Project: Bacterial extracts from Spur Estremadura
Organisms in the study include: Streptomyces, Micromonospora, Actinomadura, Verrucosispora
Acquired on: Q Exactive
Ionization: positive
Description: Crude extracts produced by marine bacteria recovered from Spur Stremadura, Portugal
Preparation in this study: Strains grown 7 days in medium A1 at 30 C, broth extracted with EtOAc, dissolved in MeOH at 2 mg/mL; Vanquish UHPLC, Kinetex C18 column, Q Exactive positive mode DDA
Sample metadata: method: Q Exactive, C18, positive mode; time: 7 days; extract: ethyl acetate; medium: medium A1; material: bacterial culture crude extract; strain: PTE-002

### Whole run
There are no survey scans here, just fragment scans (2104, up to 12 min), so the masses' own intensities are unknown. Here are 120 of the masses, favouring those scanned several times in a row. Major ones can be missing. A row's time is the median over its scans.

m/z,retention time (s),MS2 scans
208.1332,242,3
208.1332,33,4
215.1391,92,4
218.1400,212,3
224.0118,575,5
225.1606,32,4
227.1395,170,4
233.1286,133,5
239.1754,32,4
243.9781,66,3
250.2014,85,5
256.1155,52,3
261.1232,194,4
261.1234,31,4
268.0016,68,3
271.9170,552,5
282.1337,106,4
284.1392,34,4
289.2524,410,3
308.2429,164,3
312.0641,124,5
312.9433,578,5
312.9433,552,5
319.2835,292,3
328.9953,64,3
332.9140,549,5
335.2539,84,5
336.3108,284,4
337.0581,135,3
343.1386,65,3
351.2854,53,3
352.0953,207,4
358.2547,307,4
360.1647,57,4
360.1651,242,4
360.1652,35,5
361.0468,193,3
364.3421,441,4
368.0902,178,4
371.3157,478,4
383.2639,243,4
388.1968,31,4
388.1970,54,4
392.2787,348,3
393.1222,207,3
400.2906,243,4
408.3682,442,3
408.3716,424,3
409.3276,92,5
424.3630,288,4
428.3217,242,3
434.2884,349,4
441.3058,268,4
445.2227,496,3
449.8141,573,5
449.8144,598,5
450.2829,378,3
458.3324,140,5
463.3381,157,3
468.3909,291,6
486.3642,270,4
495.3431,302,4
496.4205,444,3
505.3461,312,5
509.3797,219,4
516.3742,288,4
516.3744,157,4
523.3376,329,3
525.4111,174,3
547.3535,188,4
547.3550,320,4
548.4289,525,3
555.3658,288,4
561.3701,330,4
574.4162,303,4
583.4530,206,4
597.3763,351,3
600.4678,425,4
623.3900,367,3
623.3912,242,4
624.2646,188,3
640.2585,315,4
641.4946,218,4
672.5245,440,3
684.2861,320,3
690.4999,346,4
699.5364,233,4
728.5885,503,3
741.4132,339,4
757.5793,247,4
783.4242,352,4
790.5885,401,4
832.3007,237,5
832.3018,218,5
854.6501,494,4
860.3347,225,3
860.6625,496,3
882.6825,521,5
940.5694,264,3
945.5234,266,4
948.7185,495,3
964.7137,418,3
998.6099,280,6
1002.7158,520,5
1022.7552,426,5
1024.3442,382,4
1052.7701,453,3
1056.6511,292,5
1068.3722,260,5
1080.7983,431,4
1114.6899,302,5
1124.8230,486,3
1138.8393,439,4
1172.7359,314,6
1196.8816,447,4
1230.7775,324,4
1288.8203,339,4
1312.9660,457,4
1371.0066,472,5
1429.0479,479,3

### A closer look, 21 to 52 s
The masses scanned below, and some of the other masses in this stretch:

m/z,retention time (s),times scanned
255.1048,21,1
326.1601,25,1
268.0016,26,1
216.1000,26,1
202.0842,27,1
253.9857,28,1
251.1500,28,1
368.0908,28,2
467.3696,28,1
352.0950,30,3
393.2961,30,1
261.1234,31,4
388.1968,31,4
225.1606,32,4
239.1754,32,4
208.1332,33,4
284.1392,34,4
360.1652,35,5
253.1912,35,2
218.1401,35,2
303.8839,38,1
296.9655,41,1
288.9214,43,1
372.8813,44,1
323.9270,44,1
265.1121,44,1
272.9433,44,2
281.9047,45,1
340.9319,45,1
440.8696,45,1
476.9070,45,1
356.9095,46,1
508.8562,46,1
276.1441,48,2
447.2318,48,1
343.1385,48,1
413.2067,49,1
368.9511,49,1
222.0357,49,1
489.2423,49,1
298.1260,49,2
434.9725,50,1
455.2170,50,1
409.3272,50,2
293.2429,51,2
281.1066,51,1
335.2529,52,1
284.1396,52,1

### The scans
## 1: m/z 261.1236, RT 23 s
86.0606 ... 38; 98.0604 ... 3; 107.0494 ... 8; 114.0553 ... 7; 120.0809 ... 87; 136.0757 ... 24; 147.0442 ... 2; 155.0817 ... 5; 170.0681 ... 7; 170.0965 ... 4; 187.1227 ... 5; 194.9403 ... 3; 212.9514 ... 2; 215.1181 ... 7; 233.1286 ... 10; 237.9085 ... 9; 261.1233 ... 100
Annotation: C14H17N2O3+; most likely C14H16N2O3 as [M+H]+. No structure assigned. Class: Carboxylic acids and derivatives.
Possible structures for C14H16N2O3 [M+H]+ (probability):
- cyclo(-L-Phe-D-6-Hyp), O=C1C(Cc2ccccc2)N=C(O)C2(O)CCCN12 19%
- cyclo(Phe-4-Hyp), O=C1C(Cc2ccccc2)N=C(O)C2CC(O)CN12 19%
- 3S-hydroxylcyclo(S-Pro-S-Phe), O=C1NC(Cc2ccccc2)C(=O)N2C(O)CCC12 3%
- other 59%

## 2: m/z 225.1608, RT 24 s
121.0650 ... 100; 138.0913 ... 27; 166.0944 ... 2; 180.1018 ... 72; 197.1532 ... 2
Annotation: Fragments: 180.1018 C10H14NO2+, 138.0913 C8H12NO+, 121.0650 C8H9O+. The ion is C12H21N2O2+. Class: Phenols.

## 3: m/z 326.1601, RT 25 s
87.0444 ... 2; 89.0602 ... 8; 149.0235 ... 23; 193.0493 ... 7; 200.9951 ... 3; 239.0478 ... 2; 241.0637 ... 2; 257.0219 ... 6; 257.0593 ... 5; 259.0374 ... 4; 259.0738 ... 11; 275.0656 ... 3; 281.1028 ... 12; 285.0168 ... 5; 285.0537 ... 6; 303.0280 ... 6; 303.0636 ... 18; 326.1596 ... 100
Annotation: Mass differences fit C2H7N to 281.1028. Low-mass fragments fit 89.0602 C4H9O2+, 87.0444 C4H7O2+. Often a marker: 89.0602 (polyethylene glycol unit); isomers are possible.

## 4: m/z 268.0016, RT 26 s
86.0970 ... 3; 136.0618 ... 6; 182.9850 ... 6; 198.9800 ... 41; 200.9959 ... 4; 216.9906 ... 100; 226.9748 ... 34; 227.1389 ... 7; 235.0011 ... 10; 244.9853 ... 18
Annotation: Assigned ions: 226.9748 C9H4ClO5+, 200.9959 C8H6ClO4+, 198.9800 C8H4ClO4+, 182.9850 C8H4ClO3+. Tentative composition C11H7ClNO5+.

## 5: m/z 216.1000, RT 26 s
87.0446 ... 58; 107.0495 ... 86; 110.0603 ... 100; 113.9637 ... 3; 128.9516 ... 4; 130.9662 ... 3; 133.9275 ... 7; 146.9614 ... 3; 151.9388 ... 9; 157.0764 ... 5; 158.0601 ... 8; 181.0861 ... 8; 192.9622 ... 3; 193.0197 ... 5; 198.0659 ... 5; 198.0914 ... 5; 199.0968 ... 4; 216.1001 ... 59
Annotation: Tentative composition C11H15NNaO2+. A better scan would help confirm this.

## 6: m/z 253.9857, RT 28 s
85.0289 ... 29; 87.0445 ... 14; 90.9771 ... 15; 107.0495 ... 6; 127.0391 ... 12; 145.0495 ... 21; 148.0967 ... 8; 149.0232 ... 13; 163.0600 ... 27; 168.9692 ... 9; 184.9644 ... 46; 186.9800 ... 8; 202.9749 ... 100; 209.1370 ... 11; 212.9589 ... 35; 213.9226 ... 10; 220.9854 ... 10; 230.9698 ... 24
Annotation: Reads as inorganic or metal-containing ion.

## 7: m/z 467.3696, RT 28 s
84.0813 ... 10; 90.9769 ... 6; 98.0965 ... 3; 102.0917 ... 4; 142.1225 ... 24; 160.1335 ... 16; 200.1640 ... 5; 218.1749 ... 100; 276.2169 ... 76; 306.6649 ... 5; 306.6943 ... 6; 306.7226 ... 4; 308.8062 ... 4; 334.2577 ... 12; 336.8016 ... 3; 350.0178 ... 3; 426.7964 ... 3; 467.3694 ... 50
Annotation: Fragment formulas: 334.2577 C17H36NO5+, 276.2169 C14H30NO4+, 218.1749 C11H24NO3+, 160.1335 C8H18NO2+, 142.1225 C8H16NO+, 84.0813 C5H10N+. Tentative composition C23H51N2O7+.

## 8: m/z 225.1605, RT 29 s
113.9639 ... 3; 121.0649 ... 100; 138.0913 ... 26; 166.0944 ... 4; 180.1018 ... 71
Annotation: Fragment formulas: 180.1018 C10H14NO2+, 121.0649 C8H9O+. The ion is C12H21N2O2+. Class: Phenols.

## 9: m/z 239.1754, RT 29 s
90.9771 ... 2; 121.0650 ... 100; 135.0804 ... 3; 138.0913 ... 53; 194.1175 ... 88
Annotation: C13H23N2O2+; most likely C13H19NO2 as [M+NH4]+. No structure assigned. Class: Phenols.
Possible structures for C13H19NO2 [M+NH4]+ (probability):
- CCC(C)C(=O)NCCc1ccc(O)cc1 13%
- C5:0 Tyramine, CCCCC(=O)NCCc1ccc(O)cc1 8%
- N-[2-(4-hydroxyphenyl)ethyl]-3-methylbutanamide, CC(C)CC(=O)NCCc1ccc(O)cc1 6%
- other 73%

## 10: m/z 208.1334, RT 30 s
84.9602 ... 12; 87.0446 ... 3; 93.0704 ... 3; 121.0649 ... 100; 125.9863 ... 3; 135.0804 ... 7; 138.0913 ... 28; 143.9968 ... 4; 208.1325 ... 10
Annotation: Fragments: 138.0913 C8H12NO+, 135.0804 C9H11O+, 121.0649 C8H9O+. The ion is C12H18NO2+. Class: Phenols.

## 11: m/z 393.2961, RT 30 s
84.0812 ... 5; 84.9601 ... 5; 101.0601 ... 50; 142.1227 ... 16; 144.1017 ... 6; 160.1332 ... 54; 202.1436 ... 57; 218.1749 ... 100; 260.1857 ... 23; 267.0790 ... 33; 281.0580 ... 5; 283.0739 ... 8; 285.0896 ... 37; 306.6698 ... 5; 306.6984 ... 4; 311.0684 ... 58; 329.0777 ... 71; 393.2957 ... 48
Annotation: Low-mass fragments fit 160.1332 C8H18NO2+, 142.1227 C8H16NO+, 101.0601 C5H9O2+, 84.0812 C5H10N+.

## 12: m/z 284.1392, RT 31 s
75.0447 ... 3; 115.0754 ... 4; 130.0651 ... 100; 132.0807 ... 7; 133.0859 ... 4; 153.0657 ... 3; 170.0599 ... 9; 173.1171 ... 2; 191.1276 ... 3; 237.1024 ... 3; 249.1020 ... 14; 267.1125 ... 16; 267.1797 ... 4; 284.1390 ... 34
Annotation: Characteristic ions: 130.0651 indolylmethyl (quinolinium). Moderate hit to cyclo(L-Trp-L-Pro), O=C1NC(Cc2c[nH]c3ccccc23)C(=O)N2CCCC12; C16H17N3O2 as [M+H]+. The formula is firmer than the structure. Class: Organic acids and derivatives / Carboxylic acids and derivatives.

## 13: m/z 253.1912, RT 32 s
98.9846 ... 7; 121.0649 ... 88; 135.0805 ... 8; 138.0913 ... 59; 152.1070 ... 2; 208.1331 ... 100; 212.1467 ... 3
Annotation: Assigned ions: 208.1331 C12H18NO2+, 138.0913 C8H12NO+, 121.0649 C8H9O+. The ion is C14H25N2O2+. Class: Phenols.

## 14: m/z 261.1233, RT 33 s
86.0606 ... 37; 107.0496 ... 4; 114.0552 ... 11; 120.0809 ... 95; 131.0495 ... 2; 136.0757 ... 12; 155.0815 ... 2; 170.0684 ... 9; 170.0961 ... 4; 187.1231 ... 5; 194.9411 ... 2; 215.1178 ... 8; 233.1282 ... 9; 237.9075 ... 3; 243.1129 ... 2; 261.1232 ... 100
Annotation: Assigned ions: 120.0809 C8H10N+, 86.0606 C4H8NO+. Level 3: C14H16N2O3 | [M+H]+ | cyclo(-L-Phe-D-6-Hyp) or isomer | O=C1C(Cc2ccccc2)NC(=O)C2(O)CCCN12 The isomer cyclo(Phe-4-Hyp) (O=C1NC(Cc2ccccc2)C(=O)N2CC(O)CC12) fits about as well. Class: Organic acids and derivatives / Carboxylic acids and derivatives.

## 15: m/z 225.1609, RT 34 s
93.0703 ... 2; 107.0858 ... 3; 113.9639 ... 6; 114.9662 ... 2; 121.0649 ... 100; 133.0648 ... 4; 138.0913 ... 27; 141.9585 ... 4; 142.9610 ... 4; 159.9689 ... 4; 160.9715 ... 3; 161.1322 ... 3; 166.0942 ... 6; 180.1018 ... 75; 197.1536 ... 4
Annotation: Fragments: 180.1018 C10H14NO2+, 121.0649 C8H9O+. Precursor ion composition C12H21N2O2+; no structure assigned.

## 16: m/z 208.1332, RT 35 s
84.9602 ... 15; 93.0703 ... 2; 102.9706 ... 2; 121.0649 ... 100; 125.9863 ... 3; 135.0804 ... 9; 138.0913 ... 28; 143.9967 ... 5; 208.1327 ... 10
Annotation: Assigned product ions: 138.0913 C8H12NO+, 135.0804 C9H11O+, 121.0649 C8H9O+. The ion is C12H18NO2+. Class: Phenols.

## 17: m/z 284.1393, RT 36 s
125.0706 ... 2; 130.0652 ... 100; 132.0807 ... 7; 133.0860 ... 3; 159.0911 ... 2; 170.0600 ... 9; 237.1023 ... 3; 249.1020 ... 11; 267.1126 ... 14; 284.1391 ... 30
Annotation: Fragments: 170.0600 C11H8NO+, 132.0807 C9H10N+, 130.0652 C9H8N+. [M+H]+ of C16H17N3O2. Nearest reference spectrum cyclo(L-Trp-L-Pro), O=C1NC(Cc2c[nH]c3ccccc23)C(=O)N2CCCC12; the fit is partial, so an isomer is as likely. Class: Carboxylic acids and derivatives.

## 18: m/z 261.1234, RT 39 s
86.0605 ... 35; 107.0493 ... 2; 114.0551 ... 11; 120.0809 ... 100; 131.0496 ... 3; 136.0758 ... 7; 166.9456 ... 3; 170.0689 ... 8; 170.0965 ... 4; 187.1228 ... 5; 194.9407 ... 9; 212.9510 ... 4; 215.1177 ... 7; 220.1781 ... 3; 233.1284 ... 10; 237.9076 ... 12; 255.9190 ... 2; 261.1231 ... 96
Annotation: Neutral losses: CO (carbon monoxide) to 233.1284. Diagnostic: 120.0809 phenylalanine immonium. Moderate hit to cyclo(Phe-4-Hyp), O=C1C(Cc2ccccc2)NC(=O)C2CC(O)CN12; C14H16N2O3 as [M+H]+. The formula is firmer than the structure. Alternative with the same formula: cyclo(-L-Phe-D-6-Hyp) (O=C1C(Cc2ccccc2)NC(=O)C2(O)CCCN12). Compound class: Organic acids and derivatives / Carboxylic acids and derivatives.

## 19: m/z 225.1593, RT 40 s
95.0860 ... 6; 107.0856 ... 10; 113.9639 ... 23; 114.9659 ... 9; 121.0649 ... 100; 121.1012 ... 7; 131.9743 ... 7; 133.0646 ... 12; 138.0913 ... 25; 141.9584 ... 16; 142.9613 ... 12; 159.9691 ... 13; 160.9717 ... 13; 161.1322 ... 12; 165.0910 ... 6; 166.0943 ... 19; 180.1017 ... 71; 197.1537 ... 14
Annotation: Mass differences fit C2H7N to 180.1017. The ion is C12H21N2O2+. Class: Phenols. A better scan would help confirm this.
Possible structures for C12H17NO2 [M+NH4]+ (probability):
- C4 0 N-Acyl Tyramine, CCCC(=O)NCCc1ccc(O)cc1 24%
- other 76%

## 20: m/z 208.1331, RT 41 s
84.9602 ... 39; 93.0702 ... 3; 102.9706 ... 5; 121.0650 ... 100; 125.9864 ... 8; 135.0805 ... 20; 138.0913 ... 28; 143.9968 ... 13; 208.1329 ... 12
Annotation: Assigned product ions: 138.0913 C8H12NO+, 121.0650 C8H9O+. The ion is C12H18NO2+. Class: Phenols.

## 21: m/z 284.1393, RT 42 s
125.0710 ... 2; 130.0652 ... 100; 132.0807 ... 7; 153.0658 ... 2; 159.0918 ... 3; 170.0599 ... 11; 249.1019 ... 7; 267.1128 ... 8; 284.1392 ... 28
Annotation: Characteristic ions: 159.0918 tryptophan immonium, 130.0652 indolylmethyl (quinolinium). cyclo(L-Trp-L-Pro), C16H17N3O2, [M+H]+, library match (level 2). SMILES O=C1NC(Cc2c[nH]c3ccccc23)C(=O)N2CCCC12. (Carboxylic acids and derivatives)

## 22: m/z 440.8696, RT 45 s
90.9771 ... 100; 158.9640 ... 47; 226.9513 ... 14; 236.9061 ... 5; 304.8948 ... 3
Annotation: Reads as inorganic or metal-containing ion.

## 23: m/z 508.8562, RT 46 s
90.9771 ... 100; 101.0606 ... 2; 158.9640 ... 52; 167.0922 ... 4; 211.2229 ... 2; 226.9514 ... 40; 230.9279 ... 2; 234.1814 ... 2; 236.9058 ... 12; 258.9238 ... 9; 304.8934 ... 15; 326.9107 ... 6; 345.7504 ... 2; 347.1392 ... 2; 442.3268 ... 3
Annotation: Reads as inorganic or metal-containing ion.

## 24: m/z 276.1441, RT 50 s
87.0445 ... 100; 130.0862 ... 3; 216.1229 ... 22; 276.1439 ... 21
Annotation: Mass differences fit C2H4O2 to 216.1229. Peaks explained: 216.1229 C10H18NO4+, 87.0445 C4H7O2+. Likely 2-[bis(2-acetyloxyethyl)amino]ethyl acetate, CC(=O)OCCN(CCOC(C)=O)CCOC(C)=O (C12H21NO6, [M+H]+). Class: Carboxylic acids and derivatives.
Possible structures for C12H21NO6 [M+H]+ (probability):
- 2-[bis(2-acetyloxyethyl)amino]ethyl acetate, CC(=O)OCCN(CCOC(C)=O)CCOC(C)=O 76%
- other 24%

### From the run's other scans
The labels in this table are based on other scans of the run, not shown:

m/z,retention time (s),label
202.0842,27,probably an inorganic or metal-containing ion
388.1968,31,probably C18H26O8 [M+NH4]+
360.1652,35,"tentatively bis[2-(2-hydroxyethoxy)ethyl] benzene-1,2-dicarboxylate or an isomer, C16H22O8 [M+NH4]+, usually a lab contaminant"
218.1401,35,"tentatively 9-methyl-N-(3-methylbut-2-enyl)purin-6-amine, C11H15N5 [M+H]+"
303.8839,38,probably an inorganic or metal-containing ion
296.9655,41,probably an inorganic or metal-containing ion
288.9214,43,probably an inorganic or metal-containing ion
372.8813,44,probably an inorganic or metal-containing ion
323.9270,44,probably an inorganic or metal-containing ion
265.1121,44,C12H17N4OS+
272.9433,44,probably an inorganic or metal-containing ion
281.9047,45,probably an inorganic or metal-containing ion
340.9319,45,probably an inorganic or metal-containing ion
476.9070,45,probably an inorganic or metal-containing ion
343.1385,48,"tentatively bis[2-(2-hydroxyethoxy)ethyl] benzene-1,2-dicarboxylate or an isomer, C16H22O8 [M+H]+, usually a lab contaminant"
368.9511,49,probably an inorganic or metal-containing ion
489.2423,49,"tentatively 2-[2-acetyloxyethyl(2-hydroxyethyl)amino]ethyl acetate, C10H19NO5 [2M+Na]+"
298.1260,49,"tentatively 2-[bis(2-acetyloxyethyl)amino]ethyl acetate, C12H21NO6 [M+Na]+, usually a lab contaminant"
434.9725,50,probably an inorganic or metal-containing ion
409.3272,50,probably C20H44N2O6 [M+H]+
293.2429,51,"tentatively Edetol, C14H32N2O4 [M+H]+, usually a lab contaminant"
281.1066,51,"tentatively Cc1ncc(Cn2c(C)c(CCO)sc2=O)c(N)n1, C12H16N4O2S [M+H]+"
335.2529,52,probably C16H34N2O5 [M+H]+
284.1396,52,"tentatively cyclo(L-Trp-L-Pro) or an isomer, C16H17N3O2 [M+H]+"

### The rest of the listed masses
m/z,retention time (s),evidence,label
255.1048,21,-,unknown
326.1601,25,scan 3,unknown
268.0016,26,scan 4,tentatively C11H7ClNO5+
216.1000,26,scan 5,tentatively C11H15NNaO2+
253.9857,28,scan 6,probably an inorganic or metal-containing ion
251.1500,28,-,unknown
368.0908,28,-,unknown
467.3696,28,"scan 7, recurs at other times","tentatively C23H51N2O7+ (perhaps background, or a peak's tail)"
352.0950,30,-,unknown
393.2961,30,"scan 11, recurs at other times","unknown (perhaps background, or a peak's tail)"
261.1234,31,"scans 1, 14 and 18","tentatively cyclo(-L-Phe-D-6-Hyp) or an isomer, C14H16N2O3 [M+H]+"
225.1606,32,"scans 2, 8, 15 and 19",C12H21N2O2+
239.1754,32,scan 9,probably C13H19NO2 [M+NH4]+
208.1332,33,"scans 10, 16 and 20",C12H18NO2+
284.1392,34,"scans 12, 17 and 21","putatively cyclo(L-Trp-L-Pro), C16H17N3O2 [M+H]+"
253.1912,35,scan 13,C14H25N2O2+
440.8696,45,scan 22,probably an inorganic or metal-containing ion
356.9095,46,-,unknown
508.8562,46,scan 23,probably an inorganic or metal-containing ion
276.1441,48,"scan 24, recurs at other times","likely 2-[bis(2-acetyloxyethyl)amino]ethyl acetate, C12H21NO6 [M+H]+, usually a lab contaminant (perhaps background, or a peak's tail)"
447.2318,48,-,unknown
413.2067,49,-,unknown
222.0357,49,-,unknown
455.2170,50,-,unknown